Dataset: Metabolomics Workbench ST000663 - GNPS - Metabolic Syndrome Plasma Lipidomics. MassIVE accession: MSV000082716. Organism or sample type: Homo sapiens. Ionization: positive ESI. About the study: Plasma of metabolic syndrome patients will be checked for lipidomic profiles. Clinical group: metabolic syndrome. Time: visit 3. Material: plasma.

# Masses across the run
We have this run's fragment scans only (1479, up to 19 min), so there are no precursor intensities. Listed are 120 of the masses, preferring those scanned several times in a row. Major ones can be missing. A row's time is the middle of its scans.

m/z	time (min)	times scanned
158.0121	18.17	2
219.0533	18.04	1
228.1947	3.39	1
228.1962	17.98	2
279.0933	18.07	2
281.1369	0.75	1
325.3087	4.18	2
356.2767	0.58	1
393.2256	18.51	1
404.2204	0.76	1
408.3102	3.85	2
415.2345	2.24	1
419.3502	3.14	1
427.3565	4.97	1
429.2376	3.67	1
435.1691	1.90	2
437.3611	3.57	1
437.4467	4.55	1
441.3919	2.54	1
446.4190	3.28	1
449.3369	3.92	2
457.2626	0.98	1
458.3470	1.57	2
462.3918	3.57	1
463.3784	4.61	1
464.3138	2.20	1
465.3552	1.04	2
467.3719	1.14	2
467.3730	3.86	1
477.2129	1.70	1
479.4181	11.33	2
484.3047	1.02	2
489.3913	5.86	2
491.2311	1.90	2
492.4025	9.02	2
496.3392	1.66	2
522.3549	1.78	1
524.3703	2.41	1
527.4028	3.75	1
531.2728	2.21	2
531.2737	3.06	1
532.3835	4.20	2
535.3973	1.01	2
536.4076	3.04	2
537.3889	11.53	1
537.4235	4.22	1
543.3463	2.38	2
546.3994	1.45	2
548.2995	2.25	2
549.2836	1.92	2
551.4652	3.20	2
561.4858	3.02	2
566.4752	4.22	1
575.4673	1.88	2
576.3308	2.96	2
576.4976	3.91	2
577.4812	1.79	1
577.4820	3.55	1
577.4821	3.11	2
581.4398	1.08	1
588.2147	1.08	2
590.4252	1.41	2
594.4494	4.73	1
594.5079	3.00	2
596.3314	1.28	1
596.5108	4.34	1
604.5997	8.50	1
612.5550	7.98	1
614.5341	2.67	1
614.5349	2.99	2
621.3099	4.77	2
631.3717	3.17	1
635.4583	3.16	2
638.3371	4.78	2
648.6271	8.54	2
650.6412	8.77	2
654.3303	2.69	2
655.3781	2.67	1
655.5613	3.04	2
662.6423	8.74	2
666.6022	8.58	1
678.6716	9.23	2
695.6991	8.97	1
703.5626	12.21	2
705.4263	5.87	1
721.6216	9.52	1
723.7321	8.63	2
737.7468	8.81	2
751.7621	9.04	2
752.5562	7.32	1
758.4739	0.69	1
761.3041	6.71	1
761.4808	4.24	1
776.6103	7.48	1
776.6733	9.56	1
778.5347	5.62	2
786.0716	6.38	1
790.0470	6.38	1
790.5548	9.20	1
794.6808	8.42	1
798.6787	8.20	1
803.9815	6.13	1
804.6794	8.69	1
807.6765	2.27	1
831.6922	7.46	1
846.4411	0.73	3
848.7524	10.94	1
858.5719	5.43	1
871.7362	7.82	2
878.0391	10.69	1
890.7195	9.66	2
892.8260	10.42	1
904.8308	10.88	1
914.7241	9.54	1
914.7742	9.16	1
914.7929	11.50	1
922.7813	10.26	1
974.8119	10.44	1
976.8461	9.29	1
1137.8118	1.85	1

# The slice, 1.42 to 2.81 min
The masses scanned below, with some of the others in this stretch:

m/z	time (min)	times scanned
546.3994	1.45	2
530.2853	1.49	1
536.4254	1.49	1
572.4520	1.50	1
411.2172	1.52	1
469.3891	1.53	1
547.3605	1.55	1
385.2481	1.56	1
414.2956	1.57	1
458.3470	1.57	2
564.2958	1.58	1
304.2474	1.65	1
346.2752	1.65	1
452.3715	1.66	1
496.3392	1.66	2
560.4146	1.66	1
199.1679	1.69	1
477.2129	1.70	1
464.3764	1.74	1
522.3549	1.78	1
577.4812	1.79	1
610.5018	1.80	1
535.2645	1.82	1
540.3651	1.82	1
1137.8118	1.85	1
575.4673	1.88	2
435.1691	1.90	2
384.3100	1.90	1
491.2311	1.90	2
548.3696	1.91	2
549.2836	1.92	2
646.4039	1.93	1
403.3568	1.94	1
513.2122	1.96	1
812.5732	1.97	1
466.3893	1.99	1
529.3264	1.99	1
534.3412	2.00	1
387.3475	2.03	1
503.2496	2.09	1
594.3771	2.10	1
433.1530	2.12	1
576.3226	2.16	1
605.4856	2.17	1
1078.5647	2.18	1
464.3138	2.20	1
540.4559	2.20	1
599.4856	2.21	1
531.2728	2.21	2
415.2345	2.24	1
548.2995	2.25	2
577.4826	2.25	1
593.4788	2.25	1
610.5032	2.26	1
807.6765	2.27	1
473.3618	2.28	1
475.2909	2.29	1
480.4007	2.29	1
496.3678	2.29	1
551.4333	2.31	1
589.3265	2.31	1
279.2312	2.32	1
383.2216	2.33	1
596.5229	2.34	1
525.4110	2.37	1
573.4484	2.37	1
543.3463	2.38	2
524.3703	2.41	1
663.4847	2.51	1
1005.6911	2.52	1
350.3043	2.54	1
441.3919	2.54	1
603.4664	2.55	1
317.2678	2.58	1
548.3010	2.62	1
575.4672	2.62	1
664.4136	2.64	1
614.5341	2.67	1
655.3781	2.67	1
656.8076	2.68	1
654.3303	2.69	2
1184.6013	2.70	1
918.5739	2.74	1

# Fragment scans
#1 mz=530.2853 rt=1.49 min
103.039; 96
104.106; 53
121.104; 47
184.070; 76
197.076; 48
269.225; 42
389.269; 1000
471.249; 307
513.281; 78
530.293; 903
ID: Mass differences fit C2H8NO4P to 389.269. By mass alone: 103.039 C4H7O3+. No confident formula. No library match.

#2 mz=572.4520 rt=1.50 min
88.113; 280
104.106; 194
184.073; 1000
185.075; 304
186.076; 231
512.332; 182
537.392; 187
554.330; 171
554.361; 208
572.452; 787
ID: By mass alone: 104.106 C5H14NO+, 88.113 C5H14N+. Commonly read as 104.106 (choline), though other structures fit. No confident formula. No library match.

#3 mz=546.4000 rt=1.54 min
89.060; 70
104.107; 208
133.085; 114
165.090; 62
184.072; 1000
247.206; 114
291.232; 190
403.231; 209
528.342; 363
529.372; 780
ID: By mass alone: 104.107 C5H14NO+, 89.060 C4H9O2+. Commonly read as 104.107 (choline), though other structures fit. No confident formula. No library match.

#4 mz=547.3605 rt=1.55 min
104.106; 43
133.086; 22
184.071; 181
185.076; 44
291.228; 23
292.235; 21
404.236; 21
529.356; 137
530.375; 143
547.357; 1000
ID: By mass alone: 104.106 C5H14NO+. Commonly read as 104.106 (choline), though other structures fit. No confident formula. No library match.

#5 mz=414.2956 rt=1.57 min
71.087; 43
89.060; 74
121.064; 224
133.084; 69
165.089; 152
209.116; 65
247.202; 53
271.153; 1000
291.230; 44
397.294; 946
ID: By mass alone: 89.060 C4H9O2+. Candidate ion formulas, none certain: C21H40N3O5+ 0.10. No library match.

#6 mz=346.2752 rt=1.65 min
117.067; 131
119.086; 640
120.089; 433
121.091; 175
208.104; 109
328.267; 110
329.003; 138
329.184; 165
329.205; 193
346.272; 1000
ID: Best ion formula, uncertain: C22H36NO2+. A better scan would help confirm this.

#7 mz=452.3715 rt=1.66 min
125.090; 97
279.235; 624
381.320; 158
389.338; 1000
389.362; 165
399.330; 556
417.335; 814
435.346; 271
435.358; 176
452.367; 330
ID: Best ion formula, uncertain: C27H50NO4+. This spectrum alone may not be enough to confirm it.

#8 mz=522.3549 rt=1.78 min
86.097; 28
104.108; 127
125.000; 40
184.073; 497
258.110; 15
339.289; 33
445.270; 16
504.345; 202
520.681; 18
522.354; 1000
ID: Fragments are those of a lysophosphatidylcholine. Mass fits LPC 18:1, C26H52NO7P, as [M+H]+.
Peak assignments: 522.354 C26H53NO7P+ (precursor); 504.345 C26H51NO6P+ (H2O lost); 339.289 C21H39O3+ (C5H14NO4P lost); 184.073 C5H15NO4P+; 125.000 C2H6O4P+; 104.108 C5H14NO+; 86.097 C5H12N+

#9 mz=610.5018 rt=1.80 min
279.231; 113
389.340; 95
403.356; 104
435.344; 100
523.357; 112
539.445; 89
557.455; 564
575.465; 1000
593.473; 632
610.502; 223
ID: C36H68NO6+; most likely C36H64O6 as [M+NH4]+. No structure assigned. Estimated probability 0.98.
Peak assignments: 610.502 C36H68NO6+ (precursor); 593.473 C36H65O6+ (NH3 lost); 575.465 C36H63O5+ (H2O + NH3 lost); 557.455 C36H61O4+ (2 H2O + NH3 lost); 539.445 C36H59O3+; 435.344 C27H47O4+ (C9H21NO2 lost); 403.356 C27H47O2+; 389.340 C26H45O2+; 279.231 C18H31O2+

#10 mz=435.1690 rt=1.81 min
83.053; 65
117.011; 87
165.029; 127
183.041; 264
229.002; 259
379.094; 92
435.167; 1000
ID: C19H33O7P2+; most likely C19H32O7P2 as [M+H]+. No structure assigned.

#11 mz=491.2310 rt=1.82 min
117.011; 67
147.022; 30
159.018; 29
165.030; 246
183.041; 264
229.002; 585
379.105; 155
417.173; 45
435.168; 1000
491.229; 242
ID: Best ion formula, uncertain: C23H41O7P2+. Estimated probability 0.59. Likely class: Benzene and substituted derivatives.
Peak assignments: 491.229 C23H41O7P2+ (precursor); 435.168 C19H33O7P2+ (C4H8 lost); 379.105 C15H25O7P2+ (C8H16 lost); 229.002 C5H11O6P2+; 165.030 C5H10O4P+

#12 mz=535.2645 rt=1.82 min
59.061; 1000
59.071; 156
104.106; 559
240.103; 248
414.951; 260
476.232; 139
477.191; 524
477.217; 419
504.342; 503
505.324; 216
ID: By mass alone: 104.106 C5H14NO+, 59.061 C2H7N2+. Commonly read as 104.106 (choline), though other structures fit. No confident formula. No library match.

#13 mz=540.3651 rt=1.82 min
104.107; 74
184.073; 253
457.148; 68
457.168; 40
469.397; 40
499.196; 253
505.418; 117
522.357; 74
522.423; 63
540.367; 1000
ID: Best ion formula, uncertain: C26H55NO8P+. This ion alone may not settle the call.

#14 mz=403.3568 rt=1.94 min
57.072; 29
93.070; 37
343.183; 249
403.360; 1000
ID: Best ion formula, uncertain: C27H47O2+. Possibly formed in the source.

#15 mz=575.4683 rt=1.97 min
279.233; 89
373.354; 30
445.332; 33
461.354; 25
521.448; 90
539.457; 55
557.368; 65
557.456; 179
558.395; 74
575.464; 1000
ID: Best ion formula, uncertain: C36H63O5+. A better scan would help confirm this.

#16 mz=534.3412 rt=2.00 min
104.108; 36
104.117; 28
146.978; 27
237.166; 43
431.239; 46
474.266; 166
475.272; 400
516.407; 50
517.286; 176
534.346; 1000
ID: Mass differences fit C3H9N to 475.272. By mass alone: 104.117 C4H14N3+, 104.108 C5H14NO+. No confident formula. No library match.

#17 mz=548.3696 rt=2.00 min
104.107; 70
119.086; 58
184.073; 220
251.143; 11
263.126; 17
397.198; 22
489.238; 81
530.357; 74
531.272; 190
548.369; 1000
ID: [M+H]+ of LPC 20:2, C28H54NO7P (rule-based lipid annotation).
Peak assignments: 548.369 C28H55NO7P+ (precursor); 530.357 C28H53NO6P+ (H2O lost); 251.143 C18H19O+; 184.073 C5H15NO4P+; 119.086 C9H11+; 104.107 C5H14NO+

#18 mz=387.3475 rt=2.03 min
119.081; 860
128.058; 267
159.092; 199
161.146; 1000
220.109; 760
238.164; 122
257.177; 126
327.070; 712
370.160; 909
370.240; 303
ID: No confident formula. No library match.

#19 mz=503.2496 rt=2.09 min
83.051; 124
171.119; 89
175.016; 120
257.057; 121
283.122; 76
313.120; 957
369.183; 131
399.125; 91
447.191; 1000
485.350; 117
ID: Candidate ion formulas, none certain: C23H40N2O8P+ 0.11. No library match.

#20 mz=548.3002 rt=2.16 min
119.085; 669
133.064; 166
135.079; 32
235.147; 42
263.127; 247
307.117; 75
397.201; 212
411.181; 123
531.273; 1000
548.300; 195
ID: C33H42NO6+; most likely C33H38O6 as [M+NH4]+. No structure assigned. Estimated probability 0.90.
Peak assignments: 548.300 C33H42NO6+ (precursor); 531.273 C33H39O6+ (NH3 lost); 411.181 C24H27O6+ (C9H15N lost); 397.201 C24H29O5+ (C9H13NO lost); 307.117 C16H19O6+; 263.127 C15H19O4+; 235.147 C18H19+; 133.064 C9H9O+; 119.085 C9H11+

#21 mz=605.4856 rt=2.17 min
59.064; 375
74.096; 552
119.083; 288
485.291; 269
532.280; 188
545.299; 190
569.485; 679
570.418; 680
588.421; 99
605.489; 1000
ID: By mass alone: 74.096 C4H12N+. No confident formula. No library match.

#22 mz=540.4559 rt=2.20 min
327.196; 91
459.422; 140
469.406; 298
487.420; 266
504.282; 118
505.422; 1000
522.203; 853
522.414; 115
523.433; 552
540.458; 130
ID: Mass differences fit NH3 to 523.433, H2O + NH3 to 505.422. No confident formula. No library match.

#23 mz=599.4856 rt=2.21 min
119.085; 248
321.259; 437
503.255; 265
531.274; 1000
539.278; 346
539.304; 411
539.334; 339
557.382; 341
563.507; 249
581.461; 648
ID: By mass alone: 119.085 C9H11+. No confident formula. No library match.

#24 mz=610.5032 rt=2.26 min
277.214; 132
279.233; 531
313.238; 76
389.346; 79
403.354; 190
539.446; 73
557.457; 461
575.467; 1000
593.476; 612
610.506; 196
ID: C36H68NO6+; most likely C36H64O6 as [M+NH4]+. No structure assigned. Estimated probability 0.97.
Peak assignments: 610.506 C36H68NO6+ (precursor); 593.476 C36H65O6+ (NH3 lost); 575.467 C36H63O5+ (H2O + NH3 lost); 557.457 C36H61O4+ (2 H2O + NH3 lost); 539.446 C36H59O3+; 403.354 C27H47O2+; 313.238 C18H33O4+; 279.233 C18H31O2+

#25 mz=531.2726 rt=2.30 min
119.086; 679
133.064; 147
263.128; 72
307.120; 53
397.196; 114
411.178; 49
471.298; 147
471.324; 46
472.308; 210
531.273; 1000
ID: Appears at about the same time as scan 20, and the two masses fit one molecule, C33H38O6, as [M+NH4]+ there and [M+H]+ here. So this ion is probably C33H39O6+.
Peak assignments: 531.273 C33H39O6+ (precursor); 411.178 C24H27O6+ (C9H12 lost); 397.196 C31H25+; 263.128 C15H19O4+; 133.064 C9H9O+; 119.086 C9H11+

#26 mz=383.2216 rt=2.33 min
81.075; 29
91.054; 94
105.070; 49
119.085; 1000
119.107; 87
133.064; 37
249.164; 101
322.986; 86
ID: Composition C24H31O4+; not identified further. A better scan would help confirm this. Estimated probability 0.91.
Peak assignments: 249.164 C19H21+ (C5H10O4 lost); 119.107 C6H15O2+; 119.085 C9H11+; 105.070 C8H9+; 91.054 C7H7+

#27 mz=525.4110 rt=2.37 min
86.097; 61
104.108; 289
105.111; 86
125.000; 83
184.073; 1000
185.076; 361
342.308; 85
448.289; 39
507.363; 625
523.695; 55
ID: By mass alone: 104.108 C5H14NO+, 86.097 C5H12N+. Commonly read as 104.108 (choline), though other structures fit. No confident formula. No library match.

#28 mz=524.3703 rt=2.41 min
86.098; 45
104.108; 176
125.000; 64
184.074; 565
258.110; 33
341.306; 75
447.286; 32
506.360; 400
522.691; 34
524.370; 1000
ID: Lipid: LPC 18:0 (C26H54NO7P, [M+H]+).
Peak assignments: 524.370 C26H55NO7P+ (precursor); 506.360 C26H53NO6P+ (H2O lost); 447.286 C23H44O6P+; 341.306 C21H41O3+ (C5H14NO4P lost); 258.110 C8H21NO6P+; 184.074 C5H15NO4P+; 125.000 C2H6O4P+

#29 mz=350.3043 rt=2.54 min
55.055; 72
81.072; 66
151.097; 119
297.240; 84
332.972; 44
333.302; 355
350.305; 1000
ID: Best ion formula, uncertain: C22H40NO2+. Estimated probability 0.81.
Peak assignments: 350.305 C22H40NO2+ (precursor); 333.302 C22H39NO+•; 55.055 C4H7+
Possible structures for C22H39NO2 [M+H]+ (probability): CCCCCC(O)C=CC1C(O)CC2C=C(CCCCCCN)CC21: 0.12; CCCCC(O)C=CC1C(O)CC2C=C(CCCCCN(C)C)CC21: 0.09; CCCCCC(O)C=CC1C(O)CC2C=C(CCCCCNC)CC21: 0.06; CCCCC(C)CC(O)C=CC1C(O)CC2C=C(CCCCN)CC21: 0.05; other: 0.68

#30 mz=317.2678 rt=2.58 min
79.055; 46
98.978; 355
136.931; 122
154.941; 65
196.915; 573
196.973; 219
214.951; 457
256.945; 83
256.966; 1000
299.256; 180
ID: Best ion formula, uncertain: C18H37O4+. This spectrum alone may not be enough to confirm it. Much of the strong signal is not assigned to this ion.

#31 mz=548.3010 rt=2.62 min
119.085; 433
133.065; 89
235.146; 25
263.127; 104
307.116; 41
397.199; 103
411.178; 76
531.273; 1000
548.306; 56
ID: C33H42NO6+; most likely C33H38O6 as [M+NH4]+. No structure assigned. Estimated probability 0.90.
Peak assignments: 548.306 C33H42NO6+ (precursor); 531.273 C33H39O6+ (NH3 lost); 411.178 C24H27O6+ (C9H15N lost); 397.199 C24H29O5+ (C9H13NO lost); 307.116 C16H19O6+; 263.127 C15H19O4+; 133.065 C9H9O+; 119.085 C9H11+

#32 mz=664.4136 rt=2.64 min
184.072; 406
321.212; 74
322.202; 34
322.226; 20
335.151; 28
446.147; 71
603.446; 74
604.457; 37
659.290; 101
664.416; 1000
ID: Candidate ion formulas, none certain: C33H63NO10P+ 0.09. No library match.

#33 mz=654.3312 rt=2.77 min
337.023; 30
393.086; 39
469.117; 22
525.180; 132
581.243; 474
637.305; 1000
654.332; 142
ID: Best ion formula, uncertain: C33H54NO8P2+. Estimated probability 0.51.
Peak assignments: 654.332 C33H54NO8P2+ (precursor); 637.305 C33H51O8P2+ (NH3 lost); 581.243 C29H43O8P2+ (C4H11N lost); 525.180 C25H35O8P2+ (C8H19N lost)
Possible structures for C33H50O8P2 [M+NH4]+ (probability): CC(C)(C)c1ccc(OP2(=O)OCC3(CO2)COP(=O)(Oc2ccc(C(C)(C)C)cc2C(C)(C)C)OC3)c(C(C)(C)C)c1: 0.38; other: 0.62

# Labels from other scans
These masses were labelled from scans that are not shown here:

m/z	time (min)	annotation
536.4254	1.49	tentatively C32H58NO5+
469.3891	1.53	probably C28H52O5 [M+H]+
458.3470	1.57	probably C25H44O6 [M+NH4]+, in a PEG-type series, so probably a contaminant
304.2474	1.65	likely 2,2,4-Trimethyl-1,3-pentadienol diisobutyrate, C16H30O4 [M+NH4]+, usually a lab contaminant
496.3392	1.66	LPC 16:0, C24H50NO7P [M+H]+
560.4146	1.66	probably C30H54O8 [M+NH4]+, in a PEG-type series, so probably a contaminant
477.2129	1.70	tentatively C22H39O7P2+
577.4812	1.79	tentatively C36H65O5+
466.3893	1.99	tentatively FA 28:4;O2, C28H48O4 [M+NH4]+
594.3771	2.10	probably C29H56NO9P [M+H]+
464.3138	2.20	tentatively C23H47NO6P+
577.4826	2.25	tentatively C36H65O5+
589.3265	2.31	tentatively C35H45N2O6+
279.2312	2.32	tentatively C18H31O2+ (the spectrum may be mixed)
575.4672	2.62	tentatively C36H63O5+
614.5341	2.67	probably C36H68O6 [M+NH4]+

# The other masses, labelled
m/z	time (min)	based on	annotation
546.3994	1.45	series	probably a PEG-type polymer or detergent, in a series with steps of C2H4O
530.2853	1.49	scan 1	unknown
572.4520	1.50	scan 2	unknown
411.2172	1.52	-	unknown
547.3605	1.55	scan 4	unknown
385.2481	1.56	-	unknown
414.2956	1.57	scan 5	unknown
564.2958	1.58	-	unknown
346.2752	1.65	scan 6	tentatively C22H36NO2+
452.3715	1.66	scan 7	tentatively C27H50NO4+
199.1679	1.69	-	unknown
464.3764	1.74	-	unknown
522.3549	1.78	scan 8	LPC 18:1, C26H52NO7P [M+H]+
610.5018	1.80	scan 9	probably C36H64O6 [M+NH4]+
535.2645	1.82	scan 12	unknown
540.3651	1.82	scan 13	tentatively C26H55NO8P+
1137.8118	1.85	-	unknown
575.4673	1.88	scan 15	tentatively C36H63O5+
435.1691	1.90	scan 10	probably C19H32O7P2 [M+H]+
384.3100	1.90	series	probably a PEG-type polymer or detergent, in a series with steps of C2H4O
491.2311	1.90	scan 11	tentatively C23H41O7P2+
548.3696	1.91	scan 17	LPC 20:2, C28H54NO7P [M+H]+
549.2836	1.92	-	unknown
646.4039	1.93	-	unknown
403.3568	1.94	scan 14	tentatively C27H47O2+
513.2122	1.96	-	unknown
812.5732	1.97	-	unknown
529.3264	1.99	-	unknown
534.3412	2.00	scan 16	unknown
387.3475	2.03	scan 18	unknown
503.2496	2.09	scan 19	unknown
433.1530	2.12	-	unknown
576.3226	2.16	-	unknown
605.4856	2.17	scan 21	unknown
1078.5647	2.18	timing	probably [2M+NH4]+ of the molecule that gives 548.2995 (C33H38O6)
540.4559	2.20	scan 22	unknown
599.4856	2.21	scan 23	unknown
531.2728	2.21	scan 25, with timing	probably [M+H]+ of the molecule that gives 548.2995 (C33H38O6)
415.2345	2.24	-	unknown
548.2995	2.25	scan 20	probably C33H38O6 [M+NH4]+
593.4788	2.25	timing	probably [M+H]+ of the molecule that gives 610.5032 (C36H64O6)
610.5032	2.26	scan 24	probably C36H64O6 [M+NH4]+
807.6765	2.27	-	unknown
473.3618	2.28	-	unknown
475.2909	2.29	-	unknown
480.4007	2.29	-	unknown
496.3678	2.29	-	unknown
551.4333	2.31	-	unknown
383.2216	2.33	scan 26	probably C24H31O4+
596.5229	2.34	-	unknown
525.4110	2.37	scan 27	unknown
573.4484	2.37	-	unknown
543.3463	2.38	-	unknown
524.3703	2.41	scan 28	LPC 18:0, C26H54NO7P [M+H]+
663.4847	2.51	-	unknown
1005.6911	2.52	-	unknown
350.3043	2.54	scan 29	tentatively C22H40NO2+
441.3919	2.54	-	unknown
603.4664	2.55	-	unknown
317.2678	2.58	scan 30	tentatively C18H37O4+ (the spectrum may be mixed)
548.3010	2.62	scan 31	probably C33H38O6 [M+NH4]+
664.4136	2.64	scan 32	unknown
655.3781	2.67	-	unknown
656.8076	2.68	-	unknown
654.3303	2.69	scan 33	tentatively C33H54NO8P2+
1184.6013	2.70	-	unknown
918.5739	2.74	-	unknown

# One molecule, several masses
- At 2.25 min, 3 masses probably come from one molecule, C33H38O6: 548.2995 [M+NH4]+, 531.2728 [M+H]+ and 1078.5647 [2M+NH4]+.
- At 2.26 min, 2 masses probably come from one molecule, C36H64O6: 610.5032 [M+NH4]+ and 593.4788 [M+H]+.